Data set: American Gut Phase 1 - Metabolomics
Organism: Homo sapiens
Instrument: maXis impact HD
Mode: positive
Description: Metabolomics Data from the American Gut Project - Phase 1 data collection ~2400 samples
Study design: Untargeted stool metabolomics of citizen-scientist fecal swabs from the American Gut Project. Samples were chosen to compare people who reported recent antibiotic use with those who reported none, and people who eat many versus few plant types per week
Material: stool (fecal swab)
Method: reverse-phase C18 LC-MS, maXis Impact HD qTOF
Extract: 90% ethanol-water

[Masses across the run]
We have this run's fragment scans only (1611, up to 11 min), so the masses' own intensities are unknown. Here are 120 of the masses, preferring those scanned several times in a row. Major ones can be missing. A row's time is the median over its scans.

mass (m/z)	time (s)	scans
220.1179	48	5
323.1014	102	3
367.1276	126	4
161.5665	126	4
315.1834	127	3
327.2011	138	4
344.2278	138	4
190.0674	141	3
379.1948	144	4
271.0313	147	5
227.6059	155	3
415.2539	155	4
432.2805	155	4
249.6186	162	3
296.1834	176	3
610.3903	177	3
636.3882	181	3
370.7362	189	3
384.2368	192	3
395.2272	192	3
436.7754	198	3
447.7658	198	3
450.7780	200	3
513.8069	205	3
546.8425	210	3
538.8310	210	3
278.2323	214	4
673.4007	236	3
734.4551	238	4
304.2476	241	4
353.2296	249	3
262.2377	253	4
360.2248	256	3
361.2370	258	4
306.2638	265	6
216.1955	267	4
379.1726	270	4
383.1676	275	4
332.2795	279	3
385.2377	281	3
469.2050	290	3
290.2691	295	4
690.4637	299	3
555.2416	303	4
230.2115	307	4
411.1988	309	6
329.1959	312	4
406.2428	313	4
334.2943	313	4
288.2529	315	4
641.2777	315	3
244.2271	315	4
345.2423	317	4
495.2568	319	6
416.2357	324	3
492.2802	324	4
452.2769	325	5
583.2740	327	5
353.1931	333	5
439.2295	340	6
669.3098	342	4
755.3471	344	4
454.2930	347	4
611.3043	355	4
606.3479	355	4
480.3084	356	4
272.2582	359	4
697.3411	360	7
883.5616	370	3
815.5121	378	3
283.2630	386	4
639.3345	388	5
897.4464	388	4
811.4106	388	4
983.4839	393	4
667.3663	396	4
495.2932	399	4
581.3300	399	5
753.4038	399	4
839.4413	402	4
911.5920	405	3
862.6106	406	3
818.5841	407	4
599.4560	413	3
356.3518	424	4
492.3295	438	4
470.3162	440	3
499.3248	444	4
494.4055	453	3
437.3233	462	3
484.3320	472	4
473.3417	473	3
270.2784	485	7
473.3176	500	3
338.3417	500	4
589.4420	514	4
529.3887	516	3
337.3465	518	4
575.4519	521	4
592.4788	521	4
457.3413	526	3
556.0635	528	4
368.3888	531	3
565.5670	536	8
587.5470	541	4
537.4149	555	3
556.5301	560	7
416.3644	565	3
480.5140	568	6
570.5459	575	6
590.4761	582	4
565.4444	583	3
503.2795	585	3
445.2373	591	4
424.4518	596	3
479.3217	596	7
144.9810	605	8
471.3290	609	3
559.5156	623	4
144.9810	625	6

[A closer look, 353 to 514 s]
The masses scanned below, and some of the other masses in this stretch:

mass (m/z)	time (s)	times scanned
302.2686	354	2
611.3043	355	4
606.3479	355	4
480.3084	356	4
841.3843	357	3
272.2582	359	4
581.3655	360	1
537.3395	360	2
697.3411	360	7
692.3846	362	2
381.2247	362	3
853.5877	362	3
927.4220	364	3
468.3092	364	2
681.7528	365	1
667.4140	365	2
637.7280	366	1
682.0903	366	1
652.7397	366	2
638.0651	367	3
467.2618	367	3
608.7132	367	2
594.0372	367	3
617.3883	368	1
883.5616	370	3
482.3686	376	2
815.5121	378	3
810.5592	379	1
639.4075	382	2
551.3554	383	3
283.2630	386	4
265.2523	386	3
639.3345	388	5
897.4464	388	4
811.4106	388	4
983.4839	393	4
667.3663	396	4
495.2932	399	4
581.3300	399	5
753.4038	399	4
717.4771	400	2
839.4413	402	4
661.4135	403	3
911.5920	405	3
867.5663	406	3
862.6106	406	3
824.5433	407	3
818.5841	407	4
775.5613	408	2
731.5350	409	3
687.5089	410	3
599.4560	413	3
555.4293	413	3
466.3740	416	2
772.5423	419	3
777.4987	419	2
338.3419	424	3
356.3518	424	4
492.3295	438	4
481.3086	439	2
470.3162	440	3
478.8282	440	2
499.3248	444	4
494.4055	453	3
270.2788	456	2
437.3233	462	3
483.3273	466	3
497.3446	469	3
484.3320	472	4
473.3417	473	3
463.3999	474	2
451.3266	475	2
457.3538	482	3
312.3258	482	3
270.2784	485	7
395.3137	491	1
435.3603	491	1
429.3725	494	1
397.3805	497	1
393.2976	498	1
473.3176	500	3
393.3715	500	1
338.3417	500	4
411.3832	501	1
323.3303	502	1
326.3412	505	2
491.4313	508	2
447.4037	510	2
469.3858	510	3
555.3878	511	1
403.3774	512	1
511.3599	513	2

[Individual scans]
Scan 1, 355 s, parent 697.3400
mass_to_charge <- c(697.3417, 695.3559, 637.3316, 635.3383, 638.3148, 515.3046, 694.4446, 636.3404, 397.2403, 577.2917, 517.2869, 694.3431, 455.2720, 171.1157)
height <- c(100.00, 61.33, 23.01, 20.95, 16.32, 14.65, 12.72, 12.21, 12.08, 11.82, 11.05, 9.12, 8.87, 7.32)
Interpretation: Ion formula probably C33H54NaO14+. This scan alone may not settle the call.

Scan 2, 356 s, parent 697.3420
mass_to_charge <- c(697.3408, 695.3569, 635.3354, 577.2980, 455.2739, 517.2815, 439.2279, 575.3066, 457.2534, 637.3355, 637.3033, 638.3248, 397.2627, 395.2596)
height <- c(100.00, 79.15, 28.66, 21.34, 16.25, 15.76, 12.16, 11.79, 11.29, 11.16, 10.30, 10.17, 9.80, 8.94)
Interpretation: Ion formula probably C33H54NaO14+. This scan alone may not settle the call. (p = 0.70).
Annotated peaks:
  m/z 439.2279 C21H36NaO8+
  m/z 455.2739 C26H40NaO5+
  m/z 457.2534 C25H38NaO6+
  m/z 517.2815 C22H45O13+
  m/z 575.3066 C28H47O12+
  m/z 635.3354 C32H52NaO11+ loss of CH2O3
  m/z 697.3408 precursor

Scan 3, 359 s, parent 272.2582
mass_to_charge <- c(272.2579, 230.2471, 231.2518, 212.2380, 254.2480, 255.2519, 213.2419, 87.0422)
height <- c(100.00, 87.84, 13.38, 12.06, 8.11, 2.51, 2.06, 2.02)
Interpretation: [M+H]+ of C16H33NO2; a weak lead is N-dodecyl-N-(2-hydroxyethyl)acetamide, CCCCCCCCCCCCN(CCO)C(C)=O or something close to it. (p = 0.70).
Annotated peaks:
  m/z 212.2380 C14H30N+ loss of C2H4O2
  m/z 230.2471 C14H32NO+ loss of C2H2O
  m/z 254.2480 C16H32NO+ loss of H2O
  m/z 272.2579 precursor

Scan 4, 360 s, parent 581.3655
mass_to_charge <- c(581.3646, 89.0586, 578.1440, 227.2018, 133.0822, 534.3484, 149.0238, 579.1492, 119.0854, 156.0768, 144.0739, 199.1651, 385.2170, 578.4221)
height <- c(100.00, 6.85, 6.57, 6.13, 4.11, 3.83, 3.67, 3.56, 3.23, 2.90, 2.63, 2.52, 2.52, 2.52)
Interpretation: Low-mass fragments fit 119.0854 C9H11+, 89.0586 C4H9O2+. Commonly read as 89.0586 (polyethylene glycol unit), though other structures fit.

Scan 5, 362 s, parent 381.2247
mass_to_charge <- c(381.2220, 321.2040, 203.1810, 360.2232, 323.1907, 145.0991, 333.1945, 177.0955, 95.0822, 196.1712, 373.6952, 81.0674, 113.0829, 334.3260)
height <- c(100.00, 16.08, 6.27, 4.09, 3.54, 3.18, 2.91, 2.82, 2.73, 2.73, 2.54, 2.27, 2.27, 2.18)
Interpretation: Ion formula probably C19H34NaO6+.

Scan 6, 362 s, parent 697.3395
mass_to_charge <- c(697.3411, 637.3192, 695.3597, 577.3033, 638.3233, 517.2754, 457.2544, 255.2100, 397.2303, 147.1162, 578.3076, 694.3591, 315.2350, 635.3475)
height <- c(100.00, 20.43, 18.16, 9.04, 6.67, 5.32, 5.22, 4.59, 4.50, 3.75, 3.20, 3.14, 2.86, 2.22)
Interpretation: Ion formula probably C33H54NaO14+. This scan alone may not settle the call.

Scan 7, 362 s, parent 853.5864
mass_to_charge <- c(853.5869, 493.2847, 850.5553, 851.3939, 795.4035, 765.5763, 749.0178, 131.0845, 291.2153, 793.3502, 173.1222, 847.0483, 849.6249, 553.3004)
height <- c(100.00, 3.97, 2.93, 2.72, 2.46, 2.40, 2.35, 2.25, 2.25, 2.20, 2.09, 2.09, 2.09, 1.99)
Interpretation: Ion formula probably C42H86NaO15+. Another ion of the same compound would help confirm this.

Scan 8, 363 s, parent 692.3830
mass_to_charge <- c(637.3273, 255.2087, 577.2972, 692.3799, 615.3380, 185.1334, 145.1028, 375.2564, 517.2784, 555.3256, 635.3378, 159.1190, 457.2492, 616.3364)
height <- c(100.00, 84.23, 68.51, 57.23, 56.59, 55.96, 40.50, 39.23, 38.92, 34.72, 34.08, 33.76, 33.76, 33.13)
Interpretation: Ion formula probably C33H58NO14+. This scan alone may not settle the call. (p = 0.74).
Annotated peaks:
  m/z 255.2087 C19H27+
  m/z 375.2564 C26H33NO+•
  m/z 577.2972 C31H45O10+
  m/z 615.3380 C31H51O12+ loss of C2H7NO2
  m/z 637.3273 C29H51NO14+•
  m/z 692.3799 precursor

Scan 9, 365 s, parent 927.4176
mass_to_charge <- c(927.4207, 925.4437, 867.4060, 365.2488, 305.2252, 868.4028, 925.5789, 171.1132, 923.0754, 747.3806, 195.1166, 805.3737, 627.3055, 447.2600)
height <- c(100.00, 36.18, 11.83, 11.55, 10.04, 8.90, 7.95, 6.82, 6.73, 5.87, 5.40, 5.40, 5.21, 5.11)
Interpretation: Ion formula probably C43H68NaO20+. This scan alone may not settle the call. (p = 0.76).
Annotated peaks:
  m/z 195.1166 C15H15+
  m/z 365.2488 C25H33O2+
  m/z 447.2600 C22H39O9+
  m/z 627.3055 C24H51O18+
  m/z 927.4207 precursor

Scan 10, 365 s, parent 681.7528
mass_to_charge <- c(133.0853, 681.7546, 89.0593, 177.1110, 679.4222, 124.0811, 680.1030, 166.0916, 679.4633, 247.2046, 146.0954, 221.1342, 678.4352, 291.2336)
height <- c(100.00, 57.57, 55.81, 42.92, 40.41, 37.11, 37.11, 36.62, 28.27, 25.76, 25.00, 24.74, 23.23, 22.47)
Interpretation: Low-mass fragments fit 146.0954 C10H12N+, 89.0593 C4H9O2+. Commonly read as 89.0593 (polyethylene glycol unit), though other structures fit.

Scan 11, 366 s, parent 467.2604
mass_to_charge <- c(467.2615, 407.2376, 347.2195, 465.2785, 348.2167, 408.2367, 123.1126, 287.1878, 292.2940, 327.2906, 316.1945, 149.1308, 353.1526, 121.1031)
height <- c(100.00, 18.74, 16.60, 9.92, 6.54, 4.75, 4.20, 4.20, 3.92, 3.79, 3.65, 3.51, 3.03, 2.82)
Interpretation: Ion formula probably C23H40NaO8+.

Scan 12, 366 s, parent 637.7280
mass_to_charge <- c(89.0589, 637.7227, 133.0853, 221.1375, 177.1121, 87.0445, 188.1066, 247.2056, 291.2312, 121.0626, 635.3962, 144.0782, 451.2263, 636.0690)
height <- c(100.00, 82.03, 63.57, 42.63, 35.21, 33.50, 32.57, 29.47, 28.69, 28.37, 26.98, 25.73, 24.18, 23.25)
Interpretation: Low-mass fragments fit 89.0589 C4H9O2+, 87.0445 C4H7O2+. Commonly read as 89.0589 (polyethylene glycol unit), though other structures fit.

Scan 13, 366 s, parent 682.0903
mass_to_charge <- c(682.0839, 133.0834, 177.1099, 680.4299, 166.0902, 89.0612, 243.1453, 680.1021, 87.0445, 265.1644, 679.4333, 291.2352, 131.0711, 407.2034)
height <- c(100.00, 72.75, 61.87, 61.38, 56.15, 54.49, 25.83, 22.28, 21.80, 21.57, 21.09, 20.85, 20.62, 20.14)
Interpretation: Low-mass fragments fit 87.0445 C4H7O2+.

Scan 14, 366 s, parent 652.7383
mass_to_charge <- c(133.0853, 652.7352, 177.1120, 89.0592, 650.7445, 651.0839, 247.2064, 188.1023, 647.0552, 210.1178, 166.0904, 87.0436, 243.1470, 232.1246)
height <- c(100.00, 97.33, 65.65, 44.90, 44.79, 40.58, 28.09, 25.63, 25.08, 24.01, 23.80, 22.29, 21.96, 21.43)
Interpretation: Low-mass fragments fit 89.0592 C4H9O2+, 87.0436 C4H7O2+. Commonly read as 89.0592 (polyethylene glycol unit), though other structures fit.

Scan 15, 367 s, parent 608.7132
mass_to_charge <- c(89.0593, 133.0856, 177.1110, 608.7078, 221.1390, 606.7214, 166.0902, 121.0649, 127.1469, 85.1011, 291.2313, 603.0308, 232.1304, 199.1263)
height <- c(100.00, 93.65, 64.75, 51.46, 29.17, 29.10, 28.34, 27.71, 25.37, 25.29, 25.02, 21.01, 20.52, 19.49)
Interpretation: Low-mass fragments fit 127.1469 C9H19+, 121.0649 C8H9O+, 89.0593 C4H9O2+, 85.1011 C6H13+. Commonly read as 89.0593 (polyethylene glycol unit), though other structures fit.

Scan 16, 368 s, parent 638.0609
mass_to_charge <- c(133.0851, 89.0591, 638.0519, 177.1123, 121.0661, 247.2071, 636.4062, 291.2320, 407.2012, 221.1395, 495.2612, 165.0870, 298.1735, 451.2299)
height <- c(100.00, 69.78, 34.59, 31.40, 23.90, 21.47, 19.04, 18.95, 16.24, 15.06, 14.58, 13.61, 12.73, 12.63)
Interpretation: Low-mass fragments fit 89.0591 C4H9O2+. Commonly read as 89.0591 (polyethylene glycol unit), though other structures fit.

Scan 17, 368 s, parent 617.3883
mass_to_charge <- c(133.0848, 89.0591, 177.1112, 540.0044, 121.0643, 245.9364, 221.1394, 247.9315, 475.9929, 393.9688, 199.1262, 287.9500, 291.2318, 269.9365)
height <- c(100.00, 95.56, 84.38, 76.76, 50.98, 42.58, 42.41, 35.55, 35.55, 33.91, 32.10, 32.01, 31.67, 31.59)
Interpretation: Low-mass fragments fit 89.0591 C4H9O2+. Commonly read as 89.0591 (polyethylene glycol unit), though other structures fit.

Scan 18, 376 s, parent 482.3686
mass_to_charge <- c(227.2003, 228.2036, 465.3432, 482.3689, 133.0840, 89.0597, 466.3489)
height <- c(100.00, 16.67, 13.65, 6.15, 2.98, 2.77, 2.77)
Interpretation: [M+NH4]+ of C24H48O8; probably CCCCCCCCCCCC(=O)OCCOCCOCCOCCOCCOCCO or a near isomer. (p = 0.77). Likely class: Fatty Acyls.
Annotated peaks:
  m/z 227.2003 C14H27O2+
  m/z 465.3432 C24H49O8+ loss of NH3
  m/z 482.3689 precursor

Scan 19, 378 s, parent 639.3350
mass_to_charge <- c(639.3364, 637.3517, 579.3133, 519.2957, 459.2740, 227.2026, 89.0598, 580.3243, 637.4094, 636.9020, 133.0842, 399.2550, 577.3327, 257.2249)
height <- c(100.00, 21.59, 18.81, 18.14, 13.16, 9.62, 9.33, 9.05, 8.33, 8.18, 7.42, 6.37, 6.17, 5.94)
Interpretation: Ion formula probably C31H52NaO12+. This scan alone may not settle the call.

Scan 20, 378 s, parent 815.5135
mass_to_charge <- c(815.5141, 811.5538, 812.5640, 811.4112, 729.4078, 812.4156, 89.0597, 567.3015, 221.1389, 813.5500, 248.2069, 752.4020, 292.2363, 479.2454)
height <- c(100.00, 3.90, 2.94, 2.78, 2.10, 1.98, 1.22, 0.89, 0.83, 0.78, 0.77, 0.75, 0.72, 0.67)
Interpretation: Ion formula probably C41H76NaO14+. Another ion of the same compound would help confirm this.

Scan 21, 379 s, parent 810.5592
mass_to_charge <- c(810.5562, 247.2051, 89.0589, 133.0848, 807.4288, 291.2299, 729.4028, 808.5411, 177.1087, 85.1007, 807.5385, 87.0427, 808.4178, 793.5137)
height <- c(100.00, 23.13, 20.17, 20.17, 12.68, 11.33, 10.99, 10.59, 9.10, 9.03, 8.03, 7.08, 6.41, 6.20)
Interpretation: [M+NH4]+ of C41H76O14; best candidate, uncertain: CCCCCCCCCc1ccc(OCCOCCOCCOCCOCCOCCOCCOCCOCCOCCOCCOCCOCCO)cc1.

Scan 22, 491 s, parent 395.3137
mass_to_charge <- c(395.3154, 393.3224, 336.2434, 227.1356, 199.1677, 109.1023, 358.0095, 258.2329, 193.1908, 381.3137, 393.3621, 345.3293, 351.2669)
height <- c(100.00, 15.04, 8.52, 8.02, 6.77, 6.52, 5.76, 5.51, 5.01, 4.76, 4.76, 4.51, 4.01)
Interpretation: Ion formula probably C24H43O4+. This scan alone may not settle the call.

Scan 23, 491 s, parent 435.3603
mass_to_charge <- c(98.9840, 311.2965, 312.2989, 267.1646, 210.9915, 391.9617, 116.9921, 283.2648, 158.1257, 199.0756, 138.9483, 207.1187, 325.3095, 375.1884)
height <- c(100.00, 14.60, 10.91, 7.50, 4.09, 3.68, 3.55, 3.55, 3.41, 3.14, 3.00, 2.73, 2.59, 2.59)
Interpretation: [M+H]+ of C24H51O4P; a weak lead is Tris(2-ethylhexyl)phosphate, CCCCC(CC)COP(=O)(OCC(CC)CCCC)OCC(CC)CCCC or something close to it. (p = 0.55). Likely class: Organic phosphoric acids and derivatives. This scan alone may not settle the call.
Annotated peaks:
  m/z 98.9840 H4O4P+
Possible structures for C24H51O4P [M+H]+ (probability):
  Tris(2-ethylhexyl)phosphate, CCCCC(CC)COP(=O)(OCC(CC)CCCC)OCC(CC)CCCC, p=31%
  didodecyl hydrogen phosphate, CCCCCCCCCCCCOP(=O)(O)OCCCCCCCCCCCC, p=6%
  trioctyl phosphate, CCCCCCCCOP(=O)(OCCCCCCCC)OCCCCCCCC, p=5%
  none of these, p=58%

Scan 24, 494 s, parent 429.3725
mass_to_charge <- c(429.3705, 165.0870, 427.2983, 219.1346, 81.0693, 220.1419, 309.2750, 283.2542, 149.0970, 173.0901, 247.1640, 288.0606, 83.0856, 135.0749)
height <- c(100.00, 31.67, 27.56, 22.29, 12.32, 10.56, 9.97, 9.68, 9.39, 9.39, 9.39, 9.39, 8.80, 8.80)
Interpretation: Ion formula probably C29H49O2+.

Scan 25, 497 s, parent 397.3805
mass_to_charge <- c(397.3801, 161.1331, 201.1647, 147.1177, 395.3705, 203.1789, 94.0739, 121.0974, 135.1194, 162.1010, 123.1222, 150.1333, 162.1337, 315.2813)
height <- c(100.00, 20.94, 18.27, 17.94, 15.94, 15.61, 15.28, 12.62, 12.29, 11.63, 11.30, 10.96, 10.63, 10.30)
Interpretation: Composition C29H49+; not identified further. This scan alone may not settle the call.

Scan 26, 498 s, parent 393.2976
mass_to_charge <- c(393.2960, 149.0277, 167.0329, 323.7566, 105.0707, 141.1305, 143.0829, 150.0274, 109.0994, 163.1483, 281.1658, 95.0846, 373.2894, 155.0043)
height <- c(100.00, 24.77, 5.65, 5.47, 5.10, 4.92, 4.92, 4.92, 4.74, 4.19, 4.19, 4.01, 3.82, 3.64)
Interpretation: Losses from the precursor: HF to 373.2894. Low-mass fragments fit 163.1483 C12H19+, 105.0707 C8H9+, 95.0846 C7H11+.

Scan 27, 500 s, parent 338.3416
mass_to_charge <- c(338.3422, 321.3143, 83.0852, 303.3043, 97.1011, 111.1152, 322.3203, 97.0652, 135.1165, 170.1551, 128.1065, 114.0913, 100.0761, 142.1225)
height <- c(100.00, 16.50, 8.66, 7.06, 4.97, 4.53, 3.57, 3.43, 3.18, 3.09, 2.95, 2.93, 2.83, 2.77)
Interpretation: A weak lead: FA 22:1 amide, C22H43NO, [M+H]+. (p = 0.50).
Annotated peaks:
  m/z 83.0852 C6H11+
  m/z 97.0652 C6H9O+
  m/z 97.1011 C7H13+
  m/z 100.0761 C5H10NO+
  m/z 114.0913 C6H12NO+
  m/z 128.1065 C7H14NO+
  m/z 135.1165 C10H15+
  m/z 142.1225 C8H16NO+
  m/z 303.3043 C22H39+ loss of H2O + NH3
  m/z 321.3143 C22H41O+ loss of NH3
  m/z 338.3422 precursor

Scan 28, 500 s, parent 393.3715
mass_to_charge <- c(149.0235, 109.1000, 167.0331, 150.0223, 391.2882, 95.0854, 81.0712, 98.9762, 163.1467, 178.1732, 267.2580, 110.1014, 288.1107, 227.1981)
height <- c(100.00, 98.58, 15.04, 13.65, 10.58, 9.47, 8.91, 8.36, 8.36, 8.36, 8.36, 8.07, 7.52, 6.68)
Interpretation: Ion formula probably C26H49O2+. This scan alone may not settle the call. Much of the strong signal is not assigned to this ion.

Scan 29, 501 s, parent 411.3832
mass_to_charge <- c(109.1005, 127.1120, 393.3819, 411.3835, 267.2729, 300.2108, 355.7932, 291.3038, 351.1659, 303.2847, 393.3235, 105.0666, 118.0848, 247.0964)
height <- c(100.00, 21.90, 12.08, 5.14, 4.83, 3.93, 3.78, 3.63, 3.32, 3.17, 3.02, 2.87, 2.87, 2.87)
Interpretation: Composition C26H51O3+; not identified further. This scan alone may not settle the call. (p = 0.96).
Annotated peaks:
  m/z 109.1005 C8H13+
  m/z 127.1120 C8H15O+
  m/z 411.3835 precursor

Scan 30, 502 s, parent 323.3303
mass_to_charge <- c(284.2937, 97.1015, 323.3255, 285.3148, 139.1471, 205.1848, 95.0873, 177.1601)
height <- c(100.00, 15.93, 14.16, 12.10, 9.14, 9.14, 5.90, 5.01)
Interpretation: Ion formula probably C22H43O+. Another ion of the same compound would help confirm this. Much of the strong signal is not assigned to this ion.

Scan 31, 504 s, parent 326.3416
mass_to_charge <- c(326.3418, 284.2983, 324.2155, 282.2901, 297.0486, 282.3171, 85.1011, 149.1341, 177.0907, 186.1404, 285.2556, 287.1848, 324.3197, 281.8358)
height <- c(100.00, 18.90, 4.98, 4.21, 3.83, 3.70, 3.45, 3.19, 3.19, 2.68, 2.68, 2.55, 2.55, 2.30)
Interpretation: Ion formula probably C21H44NO+.

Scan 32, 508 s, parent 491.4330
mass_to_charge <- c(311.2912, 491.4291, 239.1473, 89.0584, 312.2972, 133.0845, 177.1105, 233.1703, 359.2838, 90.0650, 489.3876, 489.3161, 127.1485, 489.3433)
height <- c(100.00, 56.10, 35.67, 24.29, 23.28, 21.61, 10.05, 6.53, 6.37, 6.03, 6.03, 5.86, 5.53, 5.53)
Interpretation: Composition C28H59O6+; not identified further. This scan alone may not settle the call.

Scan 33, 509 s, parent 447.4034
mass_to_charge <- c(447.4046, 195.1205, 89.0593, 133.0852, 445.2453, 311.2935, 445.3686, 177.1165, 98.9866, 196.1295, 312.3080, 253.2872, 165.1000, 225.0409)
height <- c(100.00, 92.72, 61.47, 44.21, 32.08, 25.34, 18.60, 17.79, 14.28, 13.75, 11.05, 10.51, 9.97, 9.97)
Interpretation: Composition C26H55O5+; not identified further. This scan alone may not settle the call. Much of the strong signal is not assigned to this ion.

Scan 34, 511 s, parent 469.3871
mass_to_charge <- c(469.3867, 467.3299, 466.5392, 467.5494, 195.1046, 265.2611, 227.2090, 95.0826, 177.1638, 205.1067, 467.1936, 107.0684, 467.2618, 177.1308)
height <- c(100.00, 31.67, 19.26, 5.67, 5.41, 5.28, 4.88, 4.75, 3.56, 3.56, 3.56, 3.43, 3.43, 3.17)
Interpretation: Ion formula probably C26H54NaO5+. Another ion of the same compound would help confirm this.

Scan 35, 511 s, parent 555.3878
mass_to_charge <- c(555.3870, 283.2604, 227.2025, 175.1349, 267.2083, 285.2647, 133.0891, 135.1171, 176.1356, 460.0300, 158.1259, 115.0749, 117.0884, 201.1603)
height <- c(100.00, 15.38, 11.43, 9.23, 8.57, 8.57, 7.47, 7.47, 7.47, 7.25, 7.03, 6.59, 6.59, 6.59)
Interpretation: Low-mass fragments fit 135.1171 C10H15+.

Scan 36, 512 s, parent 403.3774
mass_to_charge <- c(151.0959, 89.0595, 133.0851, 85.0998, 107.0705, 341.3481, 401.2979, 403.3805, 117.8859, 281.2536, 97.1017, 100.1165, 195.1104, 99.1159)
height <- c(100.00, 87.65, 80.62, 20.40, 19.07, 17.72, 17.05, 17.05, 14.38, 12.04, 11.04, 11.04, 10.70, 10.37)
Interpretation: C24H51O4+; most likely C24H50O4 as [M+H]+. No structure assigned. This scan alone may not settle the call. (p = 0.87).
Annotated peaks:
  m/z 97.1017 C7H13+
  m/z 99.1159 C7H15+
  m/z 107.0705 C4H11O3+
  m/z 151.0959 C6H15O4+
  m/z 403.3805 precursor
Possible structures for C24H50O4 [M+H]+ (probability):
  2-[2-(2-octadecoxyethoxy)ethoxy]ethanol, CCCCCCCCCCCCCCCCCCOCCOCCOCCO, p=31%
  none of these, p=69%

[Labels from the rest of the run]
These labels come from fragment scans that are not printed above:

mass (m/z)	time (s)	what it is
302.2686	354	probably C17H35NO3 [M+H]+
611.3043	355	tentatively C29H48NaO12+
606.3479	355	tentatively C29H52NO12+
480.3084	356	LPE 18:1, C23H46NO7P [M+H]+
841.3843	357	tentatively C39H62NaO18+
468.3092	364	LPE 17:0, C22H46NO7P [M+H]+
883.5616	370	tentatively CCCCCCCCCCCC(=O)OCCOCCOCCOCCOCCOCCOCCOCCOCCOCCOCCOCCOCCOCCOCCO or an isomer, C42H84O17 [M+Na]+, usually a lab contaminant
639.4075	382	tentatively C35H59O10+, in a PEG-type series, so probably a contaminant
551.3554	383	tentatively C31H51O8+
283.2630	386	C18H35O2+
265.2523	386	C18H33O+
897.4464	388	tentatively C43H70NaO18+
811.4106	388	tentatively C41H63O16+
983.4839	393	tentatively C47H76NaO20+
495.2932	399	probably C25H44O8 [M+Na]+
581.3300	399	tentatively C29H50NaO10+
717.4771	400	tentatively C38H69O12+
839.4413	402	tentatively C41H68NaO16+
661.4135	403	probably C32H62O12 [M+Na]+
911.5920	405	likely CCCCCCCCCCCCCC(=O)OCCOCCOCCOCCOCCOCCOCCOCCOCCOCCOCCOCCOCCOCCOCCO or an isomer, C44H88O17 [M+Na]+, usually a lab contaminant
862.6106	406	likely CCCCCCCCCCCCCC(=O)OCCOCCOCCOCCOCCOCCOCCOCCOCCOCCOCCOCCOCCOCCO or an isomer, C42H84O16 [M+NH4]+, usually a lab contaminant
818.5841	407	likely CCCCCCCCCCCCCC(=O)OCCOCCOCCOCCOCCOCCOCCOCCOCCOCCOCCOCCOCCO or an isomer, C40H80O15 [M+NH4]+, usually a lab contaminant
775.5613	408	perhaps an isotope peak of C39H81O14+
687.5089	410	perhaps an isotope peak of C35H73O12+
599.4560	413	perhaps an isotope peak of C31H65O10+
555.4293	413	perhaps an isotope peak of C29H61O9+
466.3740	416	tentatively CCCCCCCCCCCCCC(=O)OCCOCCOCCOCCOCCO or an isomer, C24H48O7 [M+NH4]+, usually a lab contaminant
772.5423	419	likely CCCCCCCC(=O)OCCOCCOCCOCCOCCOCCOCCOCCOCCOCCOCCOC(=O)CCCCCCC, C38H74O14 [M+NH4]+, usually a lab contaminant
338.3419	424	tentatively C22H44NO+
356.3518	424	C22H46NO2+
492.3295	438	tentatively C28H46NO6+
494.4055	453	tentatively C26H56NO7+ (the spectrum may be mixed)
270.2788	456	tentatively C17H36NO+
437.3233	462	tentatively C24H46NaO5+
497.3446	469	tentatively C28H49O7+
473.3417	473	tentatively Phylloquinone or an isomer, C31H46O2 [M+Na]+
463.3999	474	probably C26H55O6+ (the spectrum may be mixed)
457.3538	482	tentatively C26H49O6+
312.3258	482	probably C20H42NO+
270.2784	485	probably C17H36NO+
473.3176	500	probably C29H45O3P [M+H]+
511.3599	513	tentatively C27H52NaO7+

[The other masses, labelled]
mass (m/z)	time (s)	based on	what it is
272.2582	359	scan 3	tentatively N-dodecyl-N-(2-hydroxyethyl)acetamide or an isomer, C16H33NO2 [M+H]+, usually a lab contaminant
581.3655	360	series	likely an ethoxylated polymer, one of a series with steps of C2H4O
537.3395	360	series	likely an ethoxylated polymer, one of a series with steps of C2H4O
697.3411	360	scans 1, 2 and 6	tentatively C33H54NaO14+
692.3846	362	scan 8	tentatively C33H58NO14+
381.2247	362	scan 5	tentatively C19H34NaO6+
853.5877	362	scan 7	tentatively C42H86NaO15+
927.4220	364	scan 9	tentatively C43H68NaO20+
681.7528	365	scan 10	unknown
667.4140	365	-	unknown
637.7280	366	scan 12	unknown
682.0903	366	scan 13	unknown
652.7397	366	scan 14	unknown
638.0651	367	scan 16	unknown
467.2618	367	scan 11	tentatively C23H40NaO8+
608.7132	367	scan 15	unknown
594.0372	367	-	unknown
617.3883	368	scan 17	unknown
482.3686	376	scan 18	likely CCCCCCCCCCCC(=O)OCCOCCOCCOCCOCCOCCO or an isomer, C24H48O8 [M+NH4]+, usually a lab contaminant
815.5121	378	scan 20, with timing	probably [M+Na]+ of the molecule that gives 810.5592 (C41H76O14), usually a lab contaminant
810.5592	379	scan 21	tentatively CCCCCCCCCc1ccc(OCCOCCOCCOCCOCCOCCOCCOCCOCCOCCOCCOCCOCCO)cc1, C41H76O14 [M+NH4]+, usually a lab contaminant
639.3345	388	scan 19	tentatively C31H52NaO12+
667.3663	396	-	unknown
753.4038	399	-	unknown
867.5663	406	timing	probably [M+Na]+ of the molecule that gives 862.6106 (C42H84O16), usually a lab contaminant
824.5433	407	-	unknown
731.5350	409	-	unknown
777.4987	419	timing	probably [M+Na]+ of the molecule that gives 772.5423 (C38H74O14), usually a lab contaminant
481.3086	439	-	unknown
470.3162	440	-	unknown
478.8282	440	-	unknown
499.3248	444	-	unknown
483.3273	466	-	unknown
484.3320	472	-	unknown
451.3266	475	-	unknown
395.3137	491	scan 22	tentatively C24H43O4+
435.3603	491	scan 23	tentatively Tris(2-ethylhexyl)phosphate or an isomer, C24H51O4P [M+H]+, usually a lab contaminant
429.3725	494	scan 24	tentatively C29H49O2+
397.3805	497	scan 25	probably C29H49+
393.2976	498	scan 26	unknown
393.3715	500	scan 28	tentatively C26H49O2+ (the spectrum may be mixed)
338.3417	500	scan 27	tentatively FA 22:1 amide, C22H43NO [M+H]+, usually a lab contaminant
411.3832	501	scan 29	probably C26H51O3+
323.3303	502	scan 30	tentatively C22H43O+ (the spectrum may be mixed)
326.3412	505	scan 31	tentatively C21H44NO+
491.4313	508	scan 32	probably C28H59O6+
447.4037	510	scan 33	probably C26H55O5+ (the spectrum may be mixed)
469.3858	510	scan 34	tentatively C26H54NaO5+
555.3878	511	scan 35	unknown
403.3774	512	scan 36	probably C24H50O4 [M+H]+

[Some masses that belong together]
- At 379 s, 2 masses probably come from one molecule, tentatively CCCCCCCCCc1ccc(OCCOCCOCCOCCOCCOCCOCCOCCOCCOCCOCCOCCOCCO)cc1 (C41H76O14), usually a lab contaminant: 810.5592 [M+NH4]+ and 815.5121 [M+Na]+.
- At 406 s, 2 masses probably come from one molecule, likely CCCCCCCCCCCCCC(=O)OCCOCCOCCOCCOCCOCCOCCOCCOCCOCCOCCOCCOCCOCCO or an isomer (C42H84O16), usually a lab contaminant: 862.6106 [M+NH4]+ and 867.5663 [M+Na]+.
- At 419 s, 2 masses probably come from one molecule, likely CCCCCCCC(=O)OCCOCCOCCOCCOCCOCCOCCOCCOCCOCCOCCOC(=O)CCCCCCC (C38H74O14), usually a lab contaminant: 772.5423 [M+NH4]+ and 777.4987 [M+Na]+.